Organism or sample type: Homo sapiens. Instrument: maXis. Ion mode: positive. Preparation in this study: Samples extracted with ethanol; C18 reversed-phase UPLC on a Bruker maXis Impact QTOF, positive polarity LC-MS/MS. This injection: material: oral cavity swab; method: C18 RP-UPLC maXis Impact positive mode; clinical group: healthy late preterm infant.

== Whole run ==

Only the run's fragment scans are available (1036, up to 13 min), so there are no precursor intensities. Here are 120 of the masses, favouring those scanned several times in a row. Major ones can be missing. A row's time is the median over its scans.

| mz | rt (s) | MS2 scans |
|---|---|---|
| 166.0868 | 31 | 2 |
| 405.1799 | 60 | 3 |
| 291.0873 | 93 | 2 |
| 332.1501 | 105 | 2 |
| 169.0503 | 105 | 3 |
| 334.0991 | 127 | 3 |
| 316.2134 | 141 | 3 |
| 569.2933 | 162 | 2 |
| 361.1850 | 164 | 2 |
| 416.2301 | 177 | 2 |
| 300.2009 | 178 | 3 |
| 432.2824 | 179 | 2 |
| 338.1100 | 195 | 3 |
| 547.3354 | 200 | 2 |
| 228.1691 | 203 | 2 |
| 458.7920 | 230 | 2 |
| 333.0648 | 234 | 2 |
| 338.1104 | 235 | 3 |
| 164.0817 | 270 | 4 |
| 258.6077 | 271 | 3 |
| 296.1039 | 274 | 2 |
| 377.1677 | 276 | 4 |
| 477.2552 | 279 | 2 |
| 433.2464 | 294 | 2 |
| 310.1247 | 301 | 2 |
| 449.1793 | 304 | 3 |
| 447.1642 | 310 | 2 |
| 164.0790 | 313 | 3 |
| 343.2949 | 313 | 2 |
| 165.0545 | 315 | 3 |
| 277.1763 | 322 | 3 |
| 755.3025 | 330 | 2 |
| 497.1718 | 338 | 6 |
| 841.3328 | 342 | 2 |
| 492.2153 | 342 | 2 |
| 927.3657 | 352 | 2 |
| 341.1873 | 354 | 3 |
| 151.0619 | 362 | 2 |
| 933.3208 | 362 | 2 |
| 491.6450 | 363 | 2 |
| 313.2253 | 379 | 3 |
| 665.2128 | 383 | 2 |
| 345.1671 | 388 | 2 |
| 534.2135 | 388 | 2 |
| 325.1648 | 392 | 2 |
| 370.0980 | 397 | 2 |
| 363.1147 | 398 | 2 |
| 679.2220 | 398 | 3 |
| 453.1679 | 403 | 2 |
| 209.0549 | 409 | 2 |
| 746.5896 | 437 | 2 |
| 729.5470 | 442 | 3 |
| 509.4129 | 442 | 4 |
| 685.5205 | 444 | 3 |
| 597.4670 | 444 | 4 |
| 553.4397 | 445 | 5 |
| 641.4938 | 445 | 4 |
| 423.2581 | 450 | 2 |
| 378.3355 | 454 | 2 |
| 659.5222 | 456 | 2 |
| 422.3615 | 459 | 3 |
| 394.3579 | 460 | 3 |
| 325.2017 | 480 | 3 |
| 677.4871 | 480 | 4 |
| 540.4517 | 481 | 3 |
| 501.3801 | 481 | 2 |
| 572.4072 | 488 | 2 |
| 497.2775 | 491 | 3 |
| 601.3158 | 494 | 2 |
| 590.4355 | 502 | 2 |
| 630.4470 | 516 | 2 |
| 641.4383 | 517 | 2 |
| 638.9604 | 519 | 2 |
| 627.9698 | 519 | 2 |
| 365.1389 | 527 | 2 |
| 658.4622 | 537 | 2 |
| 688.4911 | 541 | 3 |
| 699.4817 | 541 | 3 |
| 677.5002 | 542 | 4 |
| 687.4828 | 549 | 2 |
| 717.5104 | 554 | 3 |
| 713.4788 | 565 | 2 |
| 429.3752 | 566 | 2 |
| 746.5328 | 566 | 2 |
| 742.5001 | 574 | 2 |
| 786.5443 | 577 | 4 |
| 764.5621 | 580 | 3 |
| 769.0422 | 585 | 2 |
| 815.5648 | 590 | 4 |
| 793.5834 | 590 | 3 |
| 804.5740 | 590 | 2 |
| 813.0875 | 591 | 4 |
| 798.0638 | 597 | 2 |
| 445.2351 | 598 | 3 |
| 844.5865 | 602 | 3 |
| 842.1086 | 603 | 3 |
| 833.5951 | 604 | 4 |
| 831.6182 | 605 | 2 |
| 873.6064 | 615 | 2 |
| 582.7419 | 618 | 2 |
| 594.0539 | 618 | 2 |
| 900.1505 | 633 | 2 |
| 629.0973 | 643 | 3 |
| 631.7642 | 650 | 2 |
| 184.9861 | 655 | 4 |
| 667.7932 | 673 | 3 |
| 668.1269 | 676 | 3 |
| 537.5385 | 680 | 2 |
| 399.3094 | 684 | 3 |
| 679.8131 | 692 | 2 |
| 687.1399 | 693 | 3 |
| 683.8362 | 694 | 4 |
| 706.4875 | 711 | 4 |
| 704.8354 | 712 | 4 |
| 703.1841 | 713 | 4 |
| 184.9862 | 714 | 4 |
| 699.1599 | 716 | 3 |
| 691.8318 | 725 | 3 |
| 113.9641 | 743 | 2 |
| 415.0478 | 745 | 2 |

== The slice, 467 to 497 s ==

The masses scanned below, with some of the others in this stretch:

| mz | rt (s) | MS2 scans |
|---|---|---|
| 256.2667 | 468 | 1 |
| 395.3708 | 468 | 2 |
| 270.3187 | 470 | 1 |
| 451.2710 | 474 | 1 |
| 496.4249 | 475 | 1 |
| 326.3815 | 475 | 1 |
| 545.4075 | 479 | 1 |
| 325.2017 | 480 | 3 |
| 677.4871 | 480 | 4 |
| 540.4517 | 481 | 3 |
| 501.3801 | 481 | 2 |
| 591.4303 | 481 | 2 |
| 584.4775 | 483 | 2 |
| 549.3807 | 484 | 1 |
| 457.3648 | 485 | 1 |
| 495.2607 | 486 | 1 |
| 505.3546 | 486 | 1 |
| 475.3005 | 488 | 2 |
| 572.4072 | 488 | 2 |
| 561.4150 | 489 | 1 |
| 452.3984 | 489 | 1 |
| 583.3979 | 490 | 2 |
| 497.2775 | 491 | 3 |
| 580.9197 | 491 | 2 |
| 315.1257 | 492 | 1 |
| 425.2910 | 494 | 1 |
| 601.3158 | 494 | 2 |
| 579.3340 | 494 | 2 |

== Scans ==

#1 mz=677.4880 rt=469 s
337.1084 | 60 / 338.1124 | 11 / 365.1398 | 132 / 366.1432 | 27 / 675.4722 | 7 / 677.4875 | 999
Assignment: Best ion formula, uncertain: C34H70NaO11+. This ion alone may not settle the call.

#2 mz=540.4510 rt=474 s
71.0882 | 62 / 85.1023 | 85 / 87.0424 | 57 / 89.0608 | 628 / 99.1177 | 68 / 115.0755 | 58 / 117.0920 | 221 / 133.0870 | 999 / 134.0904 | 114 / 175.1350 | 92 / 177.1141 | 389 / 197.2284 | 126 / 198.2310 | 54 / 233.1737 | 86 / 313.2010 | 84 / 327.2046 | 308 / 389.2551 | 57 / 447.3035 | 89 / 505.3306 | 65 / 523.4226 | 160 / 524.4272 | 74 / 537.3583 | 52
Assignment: Tentatively CCCCCCCCCCCCCCOCCOCCOCCOCCOCCOCCOCCO or a related isomer (C28H58O8, [M+NH4]+). This scan alone may not settle the call. (p = 0.59).
Assigned peaks:
  85.1023 = C6H13+
  99.1177 = C7H15+
  115.0755 = C6H11O2+
  117.0920 = C6H13O2+
  175.1350 = C9H19O3+
  197.2284 = C14H29+
  233.1737 = C12H25O4+
  327.2046 = C14H31O8+
  523.4226 = C28H59O8+ (NH3 lost)

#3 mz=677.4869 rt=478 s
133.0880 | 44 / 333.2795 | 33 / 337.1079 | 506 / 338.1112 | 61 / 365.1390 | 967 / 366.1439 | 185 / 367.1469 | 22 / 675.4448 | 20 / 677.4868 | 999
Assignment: Best ion formula, uncertain: C34H70NaO11+. This ion alone may not settle the call.

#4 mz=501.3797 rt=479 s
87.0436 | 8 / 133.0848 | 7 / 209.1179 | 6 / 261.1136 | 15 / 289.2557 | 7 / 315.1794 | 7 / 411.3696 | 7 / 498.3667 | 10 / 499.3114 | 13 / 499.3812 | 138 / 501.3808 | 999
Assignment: Best ion formula, uncertain: C26H54NaO7+. This ion alone may not settle the call.

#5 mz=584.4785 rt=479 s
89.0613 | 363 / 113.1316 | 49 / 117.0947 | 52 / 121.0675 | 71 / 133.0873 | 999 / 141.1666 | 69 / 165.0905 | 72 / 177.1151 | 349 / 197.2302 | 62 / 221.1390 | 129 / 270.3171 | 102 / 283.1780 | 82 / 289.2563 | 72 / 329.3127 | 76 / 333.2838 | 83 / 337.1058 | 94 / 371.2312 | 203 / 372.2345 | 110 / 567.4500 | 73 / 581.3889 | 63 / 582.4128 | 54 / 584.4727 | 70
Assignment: Best ion formula, uncertain: C30H66NO9+. This scan alone may not settle the call. (p = 0.65).
Possible structures for C30H62O9 [M+NH4]+ (probability):
  CCCCCCCCCCCCCCOCCOCCOCCOCCOCCOCCOCCOCCO, p=31%
  none of these, p=69%
Assigned peaks:
  89.0613 = C4H9O2+
  113.1316 = C8H17+
  121.0675 = C8H9O+
  133.0873 = C6H13O3+
  141.1666 = C10H21+
  165.0905 = C10H13O2+
  177.1151 = C8H17O4+
  221.1390 = C10H21O5+
  270.3171 = C18H40N+
  283.1780 = C12H27O7+
  289.2563 = C20H33O+
  371.2312 = C16H35O9+
  567.4500 = C30H63O9+ (NH3 lost)
  584.4727 = C30H66NO9+ precursor

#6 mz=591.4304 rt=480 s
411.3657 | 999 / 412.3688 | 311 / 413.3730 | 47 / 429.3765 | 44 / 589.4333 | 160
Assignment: Likely formula C35H58O7 ([M+H]+, ion C35H59O7+). This scan alone may not settle the call. (p = 0.88).
Possible structures for C35H58O7 [M+H]+ (probability):
  CCC(CCC(C)C1CCC2C3C(=O)C=C4CC(OC5OC(CO)C(O)C(O)C5O)CCC4(C)C3CCC12C)C(C)C, p=43%
  none of these, p=57%
Assigned peaks:
  411.3657 = C29H47O+
  429.3765 = C29H49O2+

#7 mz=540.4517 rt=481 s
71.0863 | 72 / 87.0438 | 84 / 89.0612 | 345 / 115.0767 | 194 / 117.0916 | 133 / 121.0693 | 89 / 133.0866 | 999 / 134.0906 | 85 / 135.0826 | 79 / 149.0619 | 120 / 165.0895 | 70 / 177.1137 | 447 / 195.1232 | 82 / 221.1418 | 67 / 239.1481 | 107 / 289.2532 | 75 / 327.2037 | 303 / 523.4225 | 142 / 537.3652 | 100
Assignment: Best ion formula, uncertain: C28H62NO8+. This scan alone may not settle the call. (p = 0.67).
Possible structures for C28H58O8 [M+NH4]+ (probability):
  CCCCCCCCCCCCCCOCCOCCOCCOCCOCCOCCOCCO, p=35%
  none of these, p=65%
Assigned peaks:
  71.0863 = C5H11+
  87.0438 = C4H7O2+
  115.0767 = C6H11O2+
  117.0916 = C6H13O2+
  135.0826 = C9H11O+
  149.0619 = C9H9O2+
  195.1232 = C8H19O5+
  221.1418 = C10H21O5+
  239.1481 = C10H23O6+
  289.2532 = C20H33O+
  327.2037 = C14H31O8+
  523.4225 = C28H59O8+ (NH3 lost)

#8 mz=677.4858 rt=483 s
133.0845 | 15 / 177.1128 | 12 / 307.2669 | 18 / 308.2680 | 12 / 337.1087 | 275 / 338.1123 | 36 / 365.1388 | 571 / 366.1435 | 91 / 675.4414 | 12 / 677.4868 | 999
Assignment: Best ion formula, uncertain: C34H70NaO11+. This ion alone may not settle the call.

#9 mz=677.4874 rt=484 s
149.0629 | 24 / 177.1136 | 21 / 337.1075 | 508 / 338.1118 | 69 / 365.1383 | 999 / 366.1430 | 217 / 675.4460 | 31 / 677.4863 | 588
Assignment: Best ion formula, uncertain: C34H70NaO11+. This ion alone may not settle the call.

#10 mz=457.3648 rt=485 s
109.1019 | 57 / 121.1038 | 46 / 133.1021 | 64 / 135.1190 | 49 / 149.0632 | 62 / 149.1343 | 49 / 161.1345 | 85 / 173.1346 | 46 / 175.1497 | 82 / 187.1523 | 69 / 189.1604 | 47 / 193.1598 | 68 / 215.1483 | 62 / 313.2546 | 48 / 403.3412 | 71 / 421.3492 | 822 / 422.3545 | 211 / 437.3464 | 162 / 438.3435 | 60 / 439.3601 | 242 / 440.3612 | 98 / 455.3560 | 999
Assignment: Best ion formula, uncertain: C30H47O3+. What was isolated is the M+2 isotope of that ion.

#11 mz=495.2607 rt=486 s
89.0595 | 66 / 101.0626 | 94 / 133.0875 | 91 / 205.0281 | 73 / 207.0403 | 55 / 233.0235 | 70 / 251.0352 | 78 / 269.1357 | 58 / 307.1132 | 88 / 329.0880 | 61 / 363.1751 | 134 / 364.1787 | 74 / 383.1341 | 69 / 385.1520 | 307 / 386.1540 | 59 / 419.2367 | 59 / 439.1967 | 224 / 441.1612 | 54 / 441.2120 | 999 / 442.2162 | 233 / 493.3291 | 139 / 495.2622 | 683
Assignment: Losses from the precursor: C4H8 to 439.1967. Fragments with one fitting formula: 89.0595 C4H9O2+. Formula: undetermined. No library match.

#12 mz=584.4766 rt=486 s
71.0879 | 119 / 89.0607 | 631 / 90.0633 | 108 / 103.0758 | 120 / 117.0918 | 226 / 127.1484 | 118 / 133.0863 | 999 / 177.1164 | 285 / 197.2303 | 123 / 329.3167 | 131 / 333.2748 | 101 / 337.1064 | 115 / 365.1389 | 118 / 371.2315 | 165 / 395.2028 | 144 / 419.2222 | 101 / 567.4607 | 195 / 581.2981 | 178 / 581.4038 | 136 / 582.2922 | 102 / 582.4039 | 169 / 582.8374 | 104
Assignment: Best ion formula, uncertain: C30H66NO9+. (p = 0.58).
Assigned peaks:
  71.0879 = C5H11+
  89.0607 = C4H9O2+
  103.0758 = C5H11O2+
  117.0918 = C6H13O2+
  127.1484 = C9H19+
  133.0863 = C6H13O3+
  371.2315 = C16H35O9+

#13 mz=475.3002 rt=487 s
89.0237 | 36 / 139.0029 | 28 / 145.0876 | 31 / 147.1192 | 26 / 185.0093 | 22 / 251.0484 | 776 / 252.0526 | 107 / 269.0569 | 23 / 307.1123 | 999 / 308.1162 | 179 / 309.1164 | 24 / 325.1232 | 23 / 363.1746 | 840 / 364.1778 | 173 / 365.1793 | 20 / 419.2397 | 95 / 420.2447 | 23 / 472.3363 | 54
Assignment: Likely formula C28H43O4P ([M+H]+, ion C28H44O4P+). (p = 0.90). Class: Organic phosphoric acids and derivatives.
Assigned peaks:
  307.1123 = C16H20O4P+
  363.1746 = C20H28O4P+
  419.2397 = C24H36O4P+ (C4H8 lost)

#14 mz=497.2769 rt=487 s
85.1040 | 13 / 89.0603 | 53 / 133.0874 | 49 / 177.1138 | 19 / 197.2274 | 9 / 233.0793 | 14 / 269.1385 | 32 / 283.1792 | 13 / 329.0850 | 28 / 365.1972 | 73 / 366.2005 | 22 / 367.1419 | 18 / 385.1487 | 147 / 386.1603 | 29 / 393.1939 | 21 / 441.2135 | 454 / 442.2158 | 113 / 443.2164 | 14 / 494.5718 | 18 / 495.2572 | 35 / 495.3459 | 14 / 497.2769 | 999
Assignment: The ion is C28H43NaO4P+. This ion alone may not settle the call.

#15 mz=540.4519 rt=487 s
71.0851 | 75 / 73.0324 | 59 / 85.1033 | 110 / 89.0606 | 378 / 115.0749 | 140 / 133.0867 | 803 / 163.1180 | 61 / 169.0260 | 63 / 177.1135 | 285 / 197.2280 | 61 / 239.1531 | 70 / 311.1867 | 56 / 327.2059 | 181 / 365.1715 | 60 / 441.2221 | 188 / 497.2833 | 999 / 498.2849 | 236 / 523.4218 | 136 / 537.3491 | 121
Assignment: The ion is C28H62NO8+. This scan alone may not settle the call. (p = 0.95).
Assigned peaks:
  71.0851 = C5H11+
  85.1033 = C6H13+
  115.0749 = C6H11O2+
  197.2280 = C14H29+
  327.2059 = C14H31O8+
  523.4218 = C28H59O8+ (NH3 lost)

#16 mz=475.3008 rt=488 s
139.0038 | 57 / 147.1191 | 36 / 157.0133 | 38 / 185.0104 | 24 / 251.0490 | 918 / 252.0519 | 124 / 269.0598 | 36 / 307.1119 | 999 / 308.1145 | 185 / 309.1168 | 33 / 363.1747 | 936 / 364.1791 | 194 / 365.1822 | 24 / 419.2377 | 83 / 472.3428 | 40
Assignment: Likely formula C28H43O4P ([M+H]+, ion C28H44O4P+). (p = 0.90).
Assigned peaks:
  307.1119 = C16H20O4P+
  363.1747 = C20H28O4P+
  419.2377 = C24H36O4P+ (C4H8 lost)

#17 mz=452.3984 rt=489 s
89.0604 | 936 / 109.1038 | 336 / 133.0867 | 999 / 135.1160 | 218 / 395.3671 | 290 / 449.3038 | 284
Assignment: Likely formula C24H50O6 ([M+NH4]+, ion C24H54NO6+). This scan alone may not settle the call. (p = 0.82).
Possible structures for C24H50O6 [M+NH4]+ (probability):
  CCCCCCCCCCCCCCOCCOCCOCCOCCOCCO, p=44%
  none of these, p=56%
Assigned peaks:
  109.1038 = C8H13+
  135.1160 = C10H15+

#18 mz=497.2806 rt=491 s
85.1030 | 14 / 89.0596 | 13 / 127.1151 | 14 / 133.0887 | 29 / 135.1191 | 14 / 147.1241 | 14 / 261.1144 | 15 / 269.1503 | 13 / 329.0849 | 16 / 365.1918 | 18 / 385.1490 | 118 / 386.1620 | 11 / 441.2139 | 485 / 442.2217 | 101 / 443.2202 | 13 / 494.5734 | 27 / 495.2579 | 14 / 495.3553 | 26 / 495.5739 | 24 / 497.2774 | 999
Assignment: The ion is C28H43NaO4P+. This ion alone may not settle the call.

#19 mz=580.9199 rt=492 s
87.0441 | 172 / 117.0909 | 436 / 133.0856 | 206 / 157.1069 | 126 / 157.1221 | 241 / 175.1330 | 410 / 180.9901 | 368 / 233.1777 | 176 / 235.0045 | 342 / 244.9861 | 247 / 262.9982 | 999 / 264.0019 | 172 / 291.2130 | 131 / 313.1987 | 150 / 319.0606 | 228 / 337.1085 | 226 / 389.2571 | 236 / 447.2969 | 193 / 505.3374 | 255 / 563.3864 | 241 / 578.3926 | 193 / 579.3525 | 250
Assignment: Fragments with one fitting formula: 87.0441 C4H7O2+. Formula: undetermined. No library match.

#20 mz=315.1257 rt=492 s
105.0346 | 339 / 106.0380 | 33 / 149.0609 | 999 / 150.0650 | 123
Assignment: [M+H]+ of C18H18O5; probably Diethylene glycol dibenzoate, O=C(OCCOCCOC(=O)c1ccccc1)c1ccccc1 or a near isomer. (p = 0.89).
Possible structures for C18H18O5 [M+H]+ (probability):
  Diethylene glycol dibenzoate, O=C(OCCOCCOC(=O)c1ccccc1)c1ccccc1, p=45%
  none of these, p=55%
Assigned peaks:
  105.0346 = C7H5O+
  149.0609 = C9H9O2+

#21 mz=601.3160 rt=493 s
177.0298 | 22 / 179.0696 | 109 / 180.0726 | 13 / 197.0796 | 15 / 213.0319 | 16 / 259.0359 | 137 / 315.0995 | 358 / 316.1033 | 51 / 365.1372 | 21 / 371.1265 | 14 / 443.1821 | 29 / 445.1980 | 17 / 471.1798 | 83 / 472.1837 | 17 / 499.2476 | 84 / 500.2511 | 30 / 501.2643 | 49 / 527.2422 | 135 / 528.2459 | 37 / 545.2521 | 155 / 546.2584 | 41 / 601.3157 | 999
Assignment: Likely formula C28H51O10P ([M+Na]+, ion C28H51NaO10P+). This scan alone may not settle the call. (p = 0.78).
Assigned peaks:
  177.0298 = C4H11NaO4P+
  197.0796 = C8H14NaO4+
  371.1265 = C15H25NaO7P+
  443.1821 = C19H33NaO8P+
  471.1798 = C20H33NaO9P+
  527.2422 = C24H41NaO9P+ (C4H10O lost)
  545.2521 = C24H43NaO10P+ (C4H8 lost)
  601.3157 = C28H51NaO10P+ precursor

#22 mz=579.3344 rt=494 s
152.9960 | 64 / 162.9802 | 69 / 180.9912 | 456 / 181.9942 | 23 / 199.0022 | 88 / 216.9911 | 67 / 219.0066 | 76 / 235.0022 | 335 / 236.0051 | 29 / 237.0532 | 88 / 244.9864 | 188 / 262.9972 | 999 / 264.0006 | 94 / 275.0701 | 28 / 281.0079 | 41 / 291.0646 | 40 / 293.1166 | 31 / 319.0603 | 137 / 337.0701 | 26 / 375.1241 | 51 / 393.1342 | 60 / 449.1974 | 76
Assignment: Appears at about the same time as scan 21, and together they fit one molecule, C28H51O10P, as [M+Na]+ there and [M+H]+ here. So this ion is probably C28H52O10P+.
Possible structures for C28H51O10P [M+H]+ (probability):
  CCCCOC(=O)CC(C(=O)OCCCC)P(=O)(OCCCC)C(CC(=O)OCCCC)C(=O)OCCCC (in silico), p=13%
  none of these, p=87%
Assigned peaks:
  152.9960 = C3H6O5P+
  162.9802 = C4H4O5P+
  180.9912 = C4H6O6P+
  216.9911 = C7H6O6P+
  219.0066 = C7H8O6P+
  237.0532 = C8H14O6P+
  244.9864 = C8H6O7P+
  393.1342 = C16H26O9P+
  449.1974 = C20H34O9P+

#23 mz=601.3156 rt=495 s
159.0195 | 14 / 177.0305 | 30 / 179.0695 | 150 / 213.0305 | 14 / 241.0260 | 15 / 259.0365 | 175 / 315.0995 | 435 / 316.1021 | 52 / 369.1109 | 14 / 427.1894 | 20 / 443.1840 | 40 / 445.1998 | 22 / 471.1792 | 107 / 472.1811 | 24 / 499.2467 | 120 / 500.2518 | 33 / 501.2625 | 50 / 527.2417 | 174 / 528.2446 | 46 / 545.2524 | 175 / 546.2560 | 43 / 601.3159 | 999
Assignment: Likely formula C28H51O10P ([M+Na]+, ion C28H51NaO10P+). This scan alone may not settle the call. (p = 0.78).
Assigned peaks:
  427.1894 = C19H33NaO7P+
  443.1840 = C19H33NaO8P+
  471.1792 = C20H33NaO9P+
  527.2417 = C24H41NaO9P+ (C4H10O lost)
  545.2524 = C24H43NaO10P+ (C4H8 lost)
  601.3159 = C28H51NaO10P+ precursor

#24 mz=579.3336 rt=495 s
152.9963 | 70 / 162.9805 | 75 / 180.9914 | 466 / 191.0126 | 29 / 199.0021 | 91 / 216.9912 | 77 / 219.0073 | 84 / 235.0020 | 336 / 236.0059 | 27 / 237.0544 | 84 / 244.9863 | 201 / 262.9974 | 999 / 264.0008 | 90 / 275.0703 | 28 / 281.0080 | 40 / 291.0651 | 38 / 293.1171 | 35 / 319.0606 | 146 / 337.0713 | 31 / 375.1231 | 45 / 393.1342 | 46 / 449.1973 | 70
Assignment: Appears at about the same time as scan 21, and together they fit one molecule, C28H51O10P, as [M+Na]+ there and [M+H]+ here. That would make the ion C28H52O10P+.
Possible structures for C28H51O10P [M+H]+ (probability):
  CCCCOC(=O)CC(C(=O)OCCCC)P(=O)(OCCCC)C(CC(=O)OCCCC)C(=O)OCCCC (in silico), p=13%
  none of these, p=87%
Assigned peaks:
  152.9963 = C3H6O5P+
  162.9805 = C4H4O5P+
  180.9914 = C4H6O6P+
  216.9912 = C7H6O6P+
  244.9863 = C8H6O7P+
  393.1342 = C16H26O9P+
  449.1973 = C20H34O9P+

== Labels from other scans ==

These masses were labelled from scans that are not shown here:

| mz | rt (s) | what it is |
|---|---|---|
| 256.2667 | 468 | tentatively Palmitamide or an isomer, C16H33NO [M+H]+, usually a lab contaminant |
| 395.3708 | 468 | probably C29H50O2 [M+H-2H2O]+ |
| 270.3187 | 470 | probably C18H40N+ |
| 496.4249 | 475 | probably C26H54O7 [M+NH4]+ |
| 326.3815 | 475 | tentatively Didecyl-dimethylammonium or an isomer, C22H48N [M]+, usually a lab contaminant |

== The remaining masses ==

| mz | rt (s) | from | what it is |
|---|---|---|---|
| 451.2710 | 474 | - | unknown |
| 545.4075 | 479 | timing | probably [M+Na]+ of the molecule that gives 540.4517 (tentatively CCCCCCCCCCCCCCOCCOCCOCCOCCOCCOCCOCCO or an isomer), usually a lab contaminant |
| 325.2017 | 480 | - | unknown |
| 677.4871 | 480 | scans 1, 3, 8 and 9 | tentatively C34H70NaO11+ |
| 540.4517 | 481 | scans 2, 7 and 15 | tentatively CCCCCCCCCCCCCCOCCOCCOCCOCCOCCOCCOCCO or an isomer, C28H58O8 [M+NH4]+, usually a lab contaminant |
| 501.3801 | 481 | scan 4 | tentatively C26H54NaO7+ |
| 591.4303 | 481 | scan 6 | probably C35H58O7 [M+H]+ |
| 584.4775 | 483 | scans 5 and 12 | tentatively C30H66NO9+ |
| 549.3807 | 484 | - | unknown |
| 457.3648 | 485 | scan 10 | perhaps an isotope peak of C30H47O3+ |
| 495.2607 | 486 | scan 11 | unknown |
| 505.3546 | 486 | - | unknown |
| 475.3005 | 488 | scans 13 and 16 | probably C28H43O4P [M+H]+ |
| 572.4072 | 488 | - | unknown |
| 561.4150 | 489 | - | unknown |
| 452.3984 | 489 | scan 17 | probably C24H50O6 [M+NH4]+ |
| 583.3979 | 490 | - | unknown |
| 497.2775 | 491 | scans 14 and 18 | probably C28H43NaO4P+ |
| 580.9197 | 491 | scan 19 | unknown |
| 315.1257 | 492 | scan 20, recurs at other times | likely Diethylene glycol dibenzoate or an isomer, C18H18O5 [M+H]+, usually a lab contaminant (perhaps background, or a peak's tail) |
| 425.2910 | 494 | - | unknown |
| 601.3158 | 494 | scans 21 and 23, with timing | probably [M+Na]+ of the molecule that gives 579.3340 (C28H51O10P) |
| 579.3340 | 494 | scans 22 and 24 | probably C28H51O10P [M+H]+ |

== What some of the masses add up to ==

- At 481 s, 2 masses probably come from one molecule, tentatively CCCCCCCCCCCCCCOCCOCCOCCOCCOCCOCCOCCO or an isomer (C28H58O8), usually a lab contaminant: 540.4517 [M+NH4]+ and 545.4075 [M+Na]+.
- At 494 s, 2 masses probably come from one molecule, C28H51O10P: 579.3340 [M+H]+ and 601.3158 [M+Na]+.